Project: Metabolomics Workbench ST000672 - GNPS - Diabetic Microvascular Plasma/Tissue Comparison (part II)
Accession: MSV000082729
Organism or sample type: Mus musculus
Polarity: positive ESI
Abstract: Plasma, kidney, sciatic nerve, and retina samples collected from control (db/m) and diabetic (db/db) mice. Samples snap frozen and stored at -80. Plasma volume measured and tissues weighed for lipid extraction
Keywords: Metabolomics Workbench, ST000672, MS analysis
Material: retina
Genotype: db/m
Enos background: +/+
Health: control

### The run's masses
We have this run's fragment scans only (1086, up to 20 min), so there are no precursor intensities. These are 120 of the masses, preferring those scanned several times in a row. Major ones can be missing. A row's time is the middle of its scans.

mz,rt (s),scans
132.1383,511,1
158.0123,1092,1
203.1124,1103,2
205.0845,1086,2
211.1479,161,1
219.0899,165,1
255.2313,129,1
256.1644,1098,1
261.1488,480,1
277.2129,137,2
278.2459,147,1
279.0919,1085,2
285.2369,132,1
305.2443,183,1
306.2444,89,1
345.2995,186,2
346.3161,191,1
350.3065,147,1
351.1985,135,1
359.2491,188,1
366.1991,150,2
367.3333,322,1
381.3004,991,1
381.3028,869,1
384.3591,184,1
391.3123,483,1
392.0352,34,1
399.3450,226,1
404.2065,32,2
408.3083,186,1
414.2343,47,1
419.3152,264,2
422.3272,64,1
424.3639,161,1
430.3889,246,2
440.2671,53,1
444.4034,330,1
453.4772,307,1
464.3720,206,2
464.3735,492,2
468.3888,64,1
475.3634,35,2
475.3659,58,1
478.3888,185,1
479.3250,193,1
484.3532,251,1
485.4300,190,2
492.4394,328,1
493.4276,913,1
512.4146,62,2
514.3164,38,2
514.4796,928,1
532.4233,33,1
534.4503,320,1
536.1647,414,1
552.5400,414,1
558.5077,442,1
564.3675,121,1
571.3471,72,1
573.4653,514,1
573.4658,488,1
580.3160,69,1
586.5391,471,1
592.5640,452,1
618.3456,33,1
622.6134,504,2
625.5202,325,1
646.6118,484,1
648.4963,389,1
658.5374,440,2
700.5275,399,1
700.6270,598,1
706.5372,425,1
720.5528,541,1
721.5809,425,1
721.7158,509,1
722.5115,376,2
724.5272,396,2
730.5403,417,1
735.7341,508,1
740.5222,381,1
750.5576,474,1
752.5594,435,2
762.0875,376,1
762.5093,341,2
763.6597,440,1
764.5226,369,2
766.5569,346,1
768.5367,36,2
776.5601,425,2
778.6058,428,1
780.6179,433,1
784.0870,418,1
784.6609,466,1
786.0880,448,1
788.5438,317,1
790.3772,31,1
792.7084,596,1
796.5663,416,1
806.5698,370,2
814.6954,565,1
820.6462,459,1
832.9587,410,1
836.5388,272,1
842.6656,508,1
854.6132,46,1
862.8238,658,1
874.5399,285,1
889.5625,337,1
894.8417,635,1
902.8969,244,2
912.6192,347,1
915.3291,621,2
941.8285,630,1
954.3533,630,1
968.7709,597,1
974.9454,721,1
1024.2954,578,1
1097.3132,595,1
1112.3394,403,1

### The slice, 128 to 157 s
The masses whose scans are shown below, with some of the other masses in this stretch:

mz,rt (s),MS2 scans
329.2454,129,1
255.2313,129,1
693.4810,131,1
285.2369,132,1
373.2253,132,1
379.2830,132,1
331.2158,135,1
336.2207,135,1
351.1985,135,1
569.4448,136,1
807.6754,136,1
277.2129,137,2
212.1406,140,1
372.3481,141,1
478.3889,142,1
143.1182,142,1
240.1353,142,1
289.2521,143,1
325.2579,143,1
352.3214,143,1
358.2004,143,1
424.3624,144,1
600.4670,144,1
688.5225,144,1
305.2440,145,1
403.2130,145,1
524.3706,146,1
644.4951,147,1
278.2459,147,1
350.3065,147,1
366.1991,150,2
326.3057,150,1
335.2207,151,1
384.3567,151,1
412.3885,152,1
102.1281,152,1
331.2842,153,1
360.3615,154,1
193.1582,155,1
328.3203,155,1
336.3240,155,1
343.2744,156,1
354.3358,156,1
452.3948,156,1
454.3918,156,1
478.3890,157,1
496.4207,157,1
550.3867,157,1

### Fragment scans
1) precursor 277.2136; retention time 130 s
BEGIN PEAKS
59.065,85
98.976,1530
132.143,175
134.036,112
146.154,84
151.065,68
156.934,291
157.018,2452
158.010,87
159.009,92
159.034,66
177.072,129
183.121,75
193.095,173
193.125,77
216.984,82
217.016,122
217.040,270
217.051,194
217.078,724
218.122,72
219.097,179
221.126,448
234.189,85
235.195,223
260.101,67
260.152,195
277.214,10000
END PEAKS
Composition C16H30NaO2+; not identified further. This ion alone may not settle the call.

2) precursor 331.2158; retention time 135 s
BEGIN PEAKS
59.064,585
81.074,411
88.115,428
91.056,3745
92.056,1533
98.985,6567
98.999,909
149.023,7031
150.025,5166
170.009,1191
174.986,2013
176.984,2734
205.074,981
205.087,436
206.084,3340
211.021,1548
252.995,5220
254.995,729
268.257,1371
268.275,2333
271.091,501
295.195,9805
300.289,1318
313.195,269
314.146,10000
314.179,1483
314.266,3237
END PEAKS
Mass differences fit 2 H2O to 295.195.

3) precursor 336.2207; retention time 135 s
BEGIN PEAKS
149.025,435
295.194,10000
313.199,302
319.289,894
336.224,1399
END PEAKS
Ranked ion formulas (unconfirmed): C16H34NO4S+, score 0.09.

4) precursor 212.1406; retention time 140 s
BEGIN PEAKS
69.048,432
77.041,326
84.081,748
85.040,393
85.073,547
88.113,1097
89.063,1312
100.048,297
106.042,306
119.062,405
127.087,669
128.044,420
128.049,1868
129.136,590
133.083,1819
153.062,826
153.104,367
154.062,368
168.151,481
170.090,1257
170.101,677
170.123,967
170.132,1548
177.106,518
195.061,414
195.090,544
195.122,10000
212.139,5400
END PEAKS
Low-mass fragments fit 88.113 C5H14N+, 84.081 C5H10N+.

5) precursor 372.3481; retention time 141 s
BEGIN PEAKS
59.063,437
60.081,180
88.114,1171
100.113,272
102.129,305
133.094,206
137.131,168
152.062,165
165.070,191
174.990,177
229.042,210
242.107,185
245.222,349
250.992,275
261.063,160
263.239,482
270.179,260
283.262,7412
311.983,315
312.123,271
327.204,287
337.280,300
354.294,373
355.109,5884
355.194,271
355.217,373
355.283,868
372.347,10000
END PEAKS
Ion formula probably C22H46NO3+.

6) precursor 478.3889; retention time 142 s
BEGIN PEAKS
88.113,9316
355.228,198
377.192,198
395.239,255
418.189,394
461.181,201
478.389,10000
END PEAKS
Composition C29H52NO4+; not identified further. This scan alone may not settle the call.
Fragment ions:
  88.113 C5H14N+
  478.389 C29H52NO4+ precursor

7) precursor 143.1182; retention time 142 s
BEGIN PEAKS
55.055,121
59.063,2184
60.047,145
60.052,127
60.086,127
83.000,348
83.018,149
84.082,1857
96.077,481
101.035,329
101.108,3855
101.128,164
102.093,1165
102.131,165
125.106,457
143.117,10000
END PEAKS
Ion formula probably C7H15N2O+. This spectrum alone may not be enough to confirm it.
Fragment ions:
  101.108 C5H13N2+
  102.093 C5H12NO+
  143.117 C7H15N2O+ precursor

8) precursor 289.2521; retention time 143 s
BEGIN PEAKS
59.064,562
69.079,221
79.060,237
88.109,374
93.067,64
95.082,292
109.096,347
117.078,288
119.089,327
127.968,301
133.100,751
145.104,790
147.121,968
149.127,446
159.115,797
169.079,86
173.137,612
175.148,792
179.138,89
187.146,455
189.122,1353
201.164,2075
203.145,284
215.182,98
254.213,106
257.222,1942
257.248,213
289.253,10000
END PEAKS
Ion C20H33O+, likely [M+H]+ of C20H32O; structure open.

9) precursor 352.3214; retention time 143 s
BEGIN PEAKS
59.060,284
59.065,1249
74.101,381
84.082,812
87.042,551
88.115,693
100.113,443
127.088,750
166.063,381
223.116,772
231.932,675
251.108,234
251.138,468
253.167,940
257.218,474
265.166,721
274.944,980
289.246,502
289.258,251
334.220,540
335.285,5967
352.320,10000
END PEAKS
Low-mass fragments fit 100.113 C6H14N+, 84.082 C5H10N+.

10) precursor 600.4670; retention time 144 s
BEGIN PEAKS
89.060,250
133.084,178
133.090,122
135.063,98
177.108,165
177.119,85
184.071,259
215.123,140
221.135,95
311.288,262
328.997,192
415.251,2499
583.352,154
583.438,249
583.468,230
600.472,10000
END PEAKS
[M+NH4]+ of C30H62O10; a weak lead is Polidocanol, CCCCCCCCCCCCOCCOCCOCCOCCOCCOCCOCCOCCOCCO or something close to it. Class: Organooxygen compounds.
Fragment ions:
  89.060 C4H9O2+
  415.251 C18H39O10+
  583.438 C30H63O10+
  600.472 C30H66NO10+ precursor

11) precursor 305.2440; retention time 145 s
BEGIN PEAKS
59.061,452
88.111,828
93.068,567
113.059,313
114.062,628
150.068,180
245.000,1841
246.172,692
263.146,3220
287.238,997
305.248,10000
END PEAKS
Ion formula probably C18H34NaO2+. This ion alone may not settle the call.

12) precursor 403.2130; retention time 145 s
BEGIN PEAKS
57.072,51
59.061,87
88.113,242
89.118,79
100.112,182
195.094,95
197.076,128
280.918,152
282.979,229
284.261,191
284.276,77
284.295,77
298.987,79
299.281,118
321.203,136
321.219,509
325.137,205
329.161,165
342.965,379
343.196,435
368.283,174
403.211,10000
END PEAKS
Low-mass fragments fit 100.112 C6H14N+, 88.113 C5H14N+, 59.061 C2H7N2+.

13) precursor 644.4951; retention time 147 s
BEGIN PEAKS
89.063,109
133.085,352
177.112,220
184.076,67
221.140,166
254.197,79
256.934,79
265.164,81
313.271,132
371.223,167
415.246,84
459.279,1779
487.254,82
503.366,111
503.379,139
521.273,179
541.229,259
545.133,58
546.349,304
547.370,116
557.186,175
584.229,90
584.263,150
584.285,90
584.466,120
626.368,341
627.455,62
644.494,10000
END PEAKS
[M+NH4]+ of C32H66O11; a weak lead is CCCCCCCCCCCCOCCOCCOCCOCCOCCOCCOCCOCCOCCOCCO or something close to it. Class: Organooxygen compounds.
Ranked candidates for C32H66O11 [M+NH4]+:
  CCCCCCCCCCCCOCCOCCOCCOCCOCCOCCOCCOCCOCCOCCO (0.40)
  CC(C)CC(C)CC(CC(C)C)OCCOCCOCCOCCOCCOCCOCCOCCOCCOCCO (0.04)
  CCCCCCOCCOCCOCCOCCOCCOCCOCCOCCOCCOCCOCCCCCC (0.03)
  other (0.53)
Fragment ions:
  177.112 C8H17O4+
  265.164 C12H25O6+
  459.279 C20H43O11+
  644.494 C32H70NO11+ precursor

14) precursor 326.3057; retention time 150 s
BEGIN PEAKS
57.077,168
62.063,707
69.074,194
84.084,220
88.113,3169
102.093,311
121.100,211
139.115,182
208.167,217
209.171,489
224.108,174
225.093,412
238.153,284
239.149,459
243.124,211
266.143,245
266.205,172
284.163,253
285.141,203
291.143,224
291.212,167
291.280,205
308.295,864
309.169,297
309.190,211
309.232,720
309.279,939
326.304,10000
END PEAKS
Ion C20H40NO2+, likely [M+H]+ of C20H39NO2; structure open.
Fragment ions:
  88.113 C5H14N+
  308.295 C20H38NO+
  309.279 C20H37O2+
  326.304 C20H40NO2+ precursor

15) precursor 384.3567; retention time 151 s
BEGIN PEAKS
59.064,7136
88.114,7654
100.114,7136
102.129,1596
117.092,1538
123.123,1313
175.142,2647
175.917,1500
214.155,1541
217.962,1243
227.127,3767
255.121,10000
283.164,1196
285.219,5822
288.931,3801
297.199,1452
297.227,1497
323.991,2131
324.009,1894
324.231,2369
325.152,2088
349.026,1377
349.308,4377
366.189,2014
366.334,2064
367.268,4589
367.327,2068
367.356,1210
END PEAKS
Low-mass fragments fit 117.092 C6H13O2+.

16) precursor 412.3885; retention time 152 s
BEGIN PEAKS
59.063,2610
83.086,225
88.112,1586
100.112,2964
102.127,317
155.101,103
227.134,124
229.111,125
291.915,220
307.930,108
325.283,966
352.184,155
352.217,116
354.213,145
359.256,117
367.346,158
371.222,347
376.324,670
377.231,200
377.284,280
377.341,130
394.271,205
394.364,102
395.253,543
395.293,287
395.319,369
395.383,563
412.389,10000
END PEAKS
Low-mass fragments fit 102.127 C6H16N+, 100.112 C6H14N+, 88.112 C5H14N+, 83.086 C6H11+.

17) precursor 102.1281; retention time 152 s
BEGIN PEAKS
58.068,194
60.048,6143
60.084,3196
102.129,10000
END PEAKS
Ion formula probably C6H16N+.

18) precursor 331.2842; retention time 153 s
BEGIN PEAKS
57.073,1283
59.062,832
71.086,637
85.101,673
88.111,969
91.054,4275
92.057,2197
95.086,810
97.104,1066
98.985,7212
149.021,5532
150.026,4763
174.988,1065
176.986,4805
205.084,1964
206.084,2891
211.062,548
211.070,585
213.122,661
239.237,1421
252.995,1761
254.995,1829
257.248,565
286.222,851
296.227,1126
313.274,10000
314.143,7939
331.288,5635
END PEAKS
Mass differences fit H2O to 313.274. Low-mass fragments fit 95.086 C7H11+, 91.054 C7H7+, 85.101 C6H13+, 71.086 C5H11+.

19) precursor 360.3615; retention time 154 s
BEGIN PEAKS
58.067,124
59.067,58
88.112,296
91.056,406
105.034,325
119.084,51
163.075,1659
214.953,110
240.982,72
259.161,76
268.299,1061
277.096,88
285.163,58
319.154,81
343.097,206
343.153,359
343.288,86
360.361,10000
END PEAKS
Composition C25H46N+; not identified further.

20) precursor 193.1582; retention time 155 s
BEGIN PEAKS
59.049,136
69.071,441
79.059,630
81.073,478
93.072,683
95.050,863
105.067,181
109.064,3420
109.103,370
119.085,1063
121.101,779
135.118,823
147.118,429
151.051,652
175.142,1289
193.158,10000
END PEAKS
Ion C13H21O+, likely [M+H]+ of C13H20O; structure open.
Ranked candidates for C13H20O [M+H]+:
  pseudoionone, CC(=O)C=CC=C(C)CCC=C(C)C (0.22)
  6,8-Nonadien-2-one, 6-methyl-5-(1-methylethylidene)-, C=CC=C(C)C(CCC(C)=O)=C(C)C (0.12)
  Cycloionone, CC1=CC=C2C(C)(C)CCCC2(C)O1 (0.09)
  other (0.57)
Fragment ions:
  69.071 C5H9+
  95.050 C6H7O+
  109.064 C7H9O+
  119.085 C9H11+
  121.101 C9H13+
  135.118 C10H15+
  147.118 C11H15+
  193.158 C13H21O+ precursor

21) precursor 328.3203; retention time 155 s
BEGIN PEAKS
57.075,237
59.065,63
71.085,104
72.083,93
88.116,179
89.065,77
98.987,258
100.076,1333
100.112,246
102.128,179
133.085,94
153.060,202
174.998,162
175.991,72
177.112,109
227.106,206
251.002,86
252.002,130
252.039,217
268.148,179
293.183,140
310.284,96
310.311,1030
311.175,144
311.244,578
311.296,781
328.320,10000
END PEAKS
Composition C20H42NO2+; not identified further.
Fragment ions:
  71.085 C5H11+
  100.076 C5H10NO+
  100.112 C6H14N+
  102.128 C6H16N+
  310.311 C20H40NO+
  311.296 C20H39O2+
  328.320 C20H42NO2+ precursor

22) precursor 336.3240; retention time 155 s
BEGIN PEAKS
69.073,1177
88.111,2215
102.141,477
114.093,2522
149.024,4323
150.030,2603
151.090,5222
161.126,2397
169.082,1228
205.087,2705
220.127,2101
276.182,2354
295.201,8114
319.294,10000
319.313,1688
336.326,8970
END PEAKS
Ion formula probably C22H42NO+. This scan alone may not settle the call.

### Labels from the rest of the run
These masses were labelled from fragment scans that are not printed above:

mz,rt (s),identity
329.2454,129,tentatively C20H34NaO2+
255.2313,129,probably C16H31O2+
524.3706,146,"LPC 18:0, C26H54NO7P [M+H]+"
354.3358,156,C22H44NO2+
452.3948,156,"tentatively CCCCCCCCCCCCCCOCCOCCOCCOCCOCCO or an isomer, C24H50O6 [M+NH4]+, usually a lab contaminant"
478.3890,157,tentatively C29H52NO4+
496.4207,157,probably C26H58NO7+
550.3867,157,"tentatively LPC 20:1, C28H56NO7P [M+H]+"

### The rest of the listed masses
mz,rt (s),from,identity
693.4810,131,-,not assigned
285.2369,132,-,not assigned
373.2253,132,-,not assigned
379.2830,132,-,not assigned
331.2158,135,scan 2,not assigned
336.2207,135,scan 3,not assigned
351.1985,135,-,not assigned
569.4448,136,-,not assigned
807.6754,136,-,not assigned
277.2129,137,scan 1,probably C16H30NaO2+
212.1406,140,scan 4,not assigned
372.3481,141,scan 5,tentatively C22H46NO3+
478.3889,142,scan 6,probably C29H52NO4+
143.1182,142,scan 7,tentatively C7H15N2O+
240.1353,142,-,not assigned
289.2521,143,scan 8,probably C20H32O [M+H]+
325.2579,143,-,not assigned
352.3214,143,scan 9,not assigned
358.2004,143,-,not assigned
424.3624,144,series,"likely a PEG-type polymer or detergent, in a series 44.026 Da apart in neutral mass"
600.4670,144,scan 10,"tentatively Polidocanol or an isomer, C30H62O10 [M+NH4]+, usually a lab contaminant"
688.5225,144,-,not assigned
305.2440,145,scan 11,tentatively C18H34NaO2+
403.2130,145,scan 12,not assigned
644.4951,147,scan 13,"tentatively CCCCCCCCCCCCOCCOCCOCCOCCOCCOCCOCCOCCOCCOCCO or an isomer, C32H66O11 [M+NH4]+, usually a lab contaminant"
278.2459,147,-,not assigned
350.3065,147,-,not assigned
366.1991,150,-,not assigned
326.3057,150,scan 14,probably C20H39NO2 [M+H]+
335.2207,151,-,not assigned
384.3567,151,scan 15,not assigned
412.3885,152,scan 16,not assigned
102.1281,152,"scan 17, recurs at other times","tentatively C6H16N+ (perhaps background, or a peak's tail)"
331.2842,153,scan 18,not assigned
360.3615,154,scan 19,probably C25H46N+
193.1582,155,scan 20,probably C13H20O [M+H]+
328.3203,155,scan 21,C20H42NO2+
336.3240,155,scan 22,tentatively C22H42NO+
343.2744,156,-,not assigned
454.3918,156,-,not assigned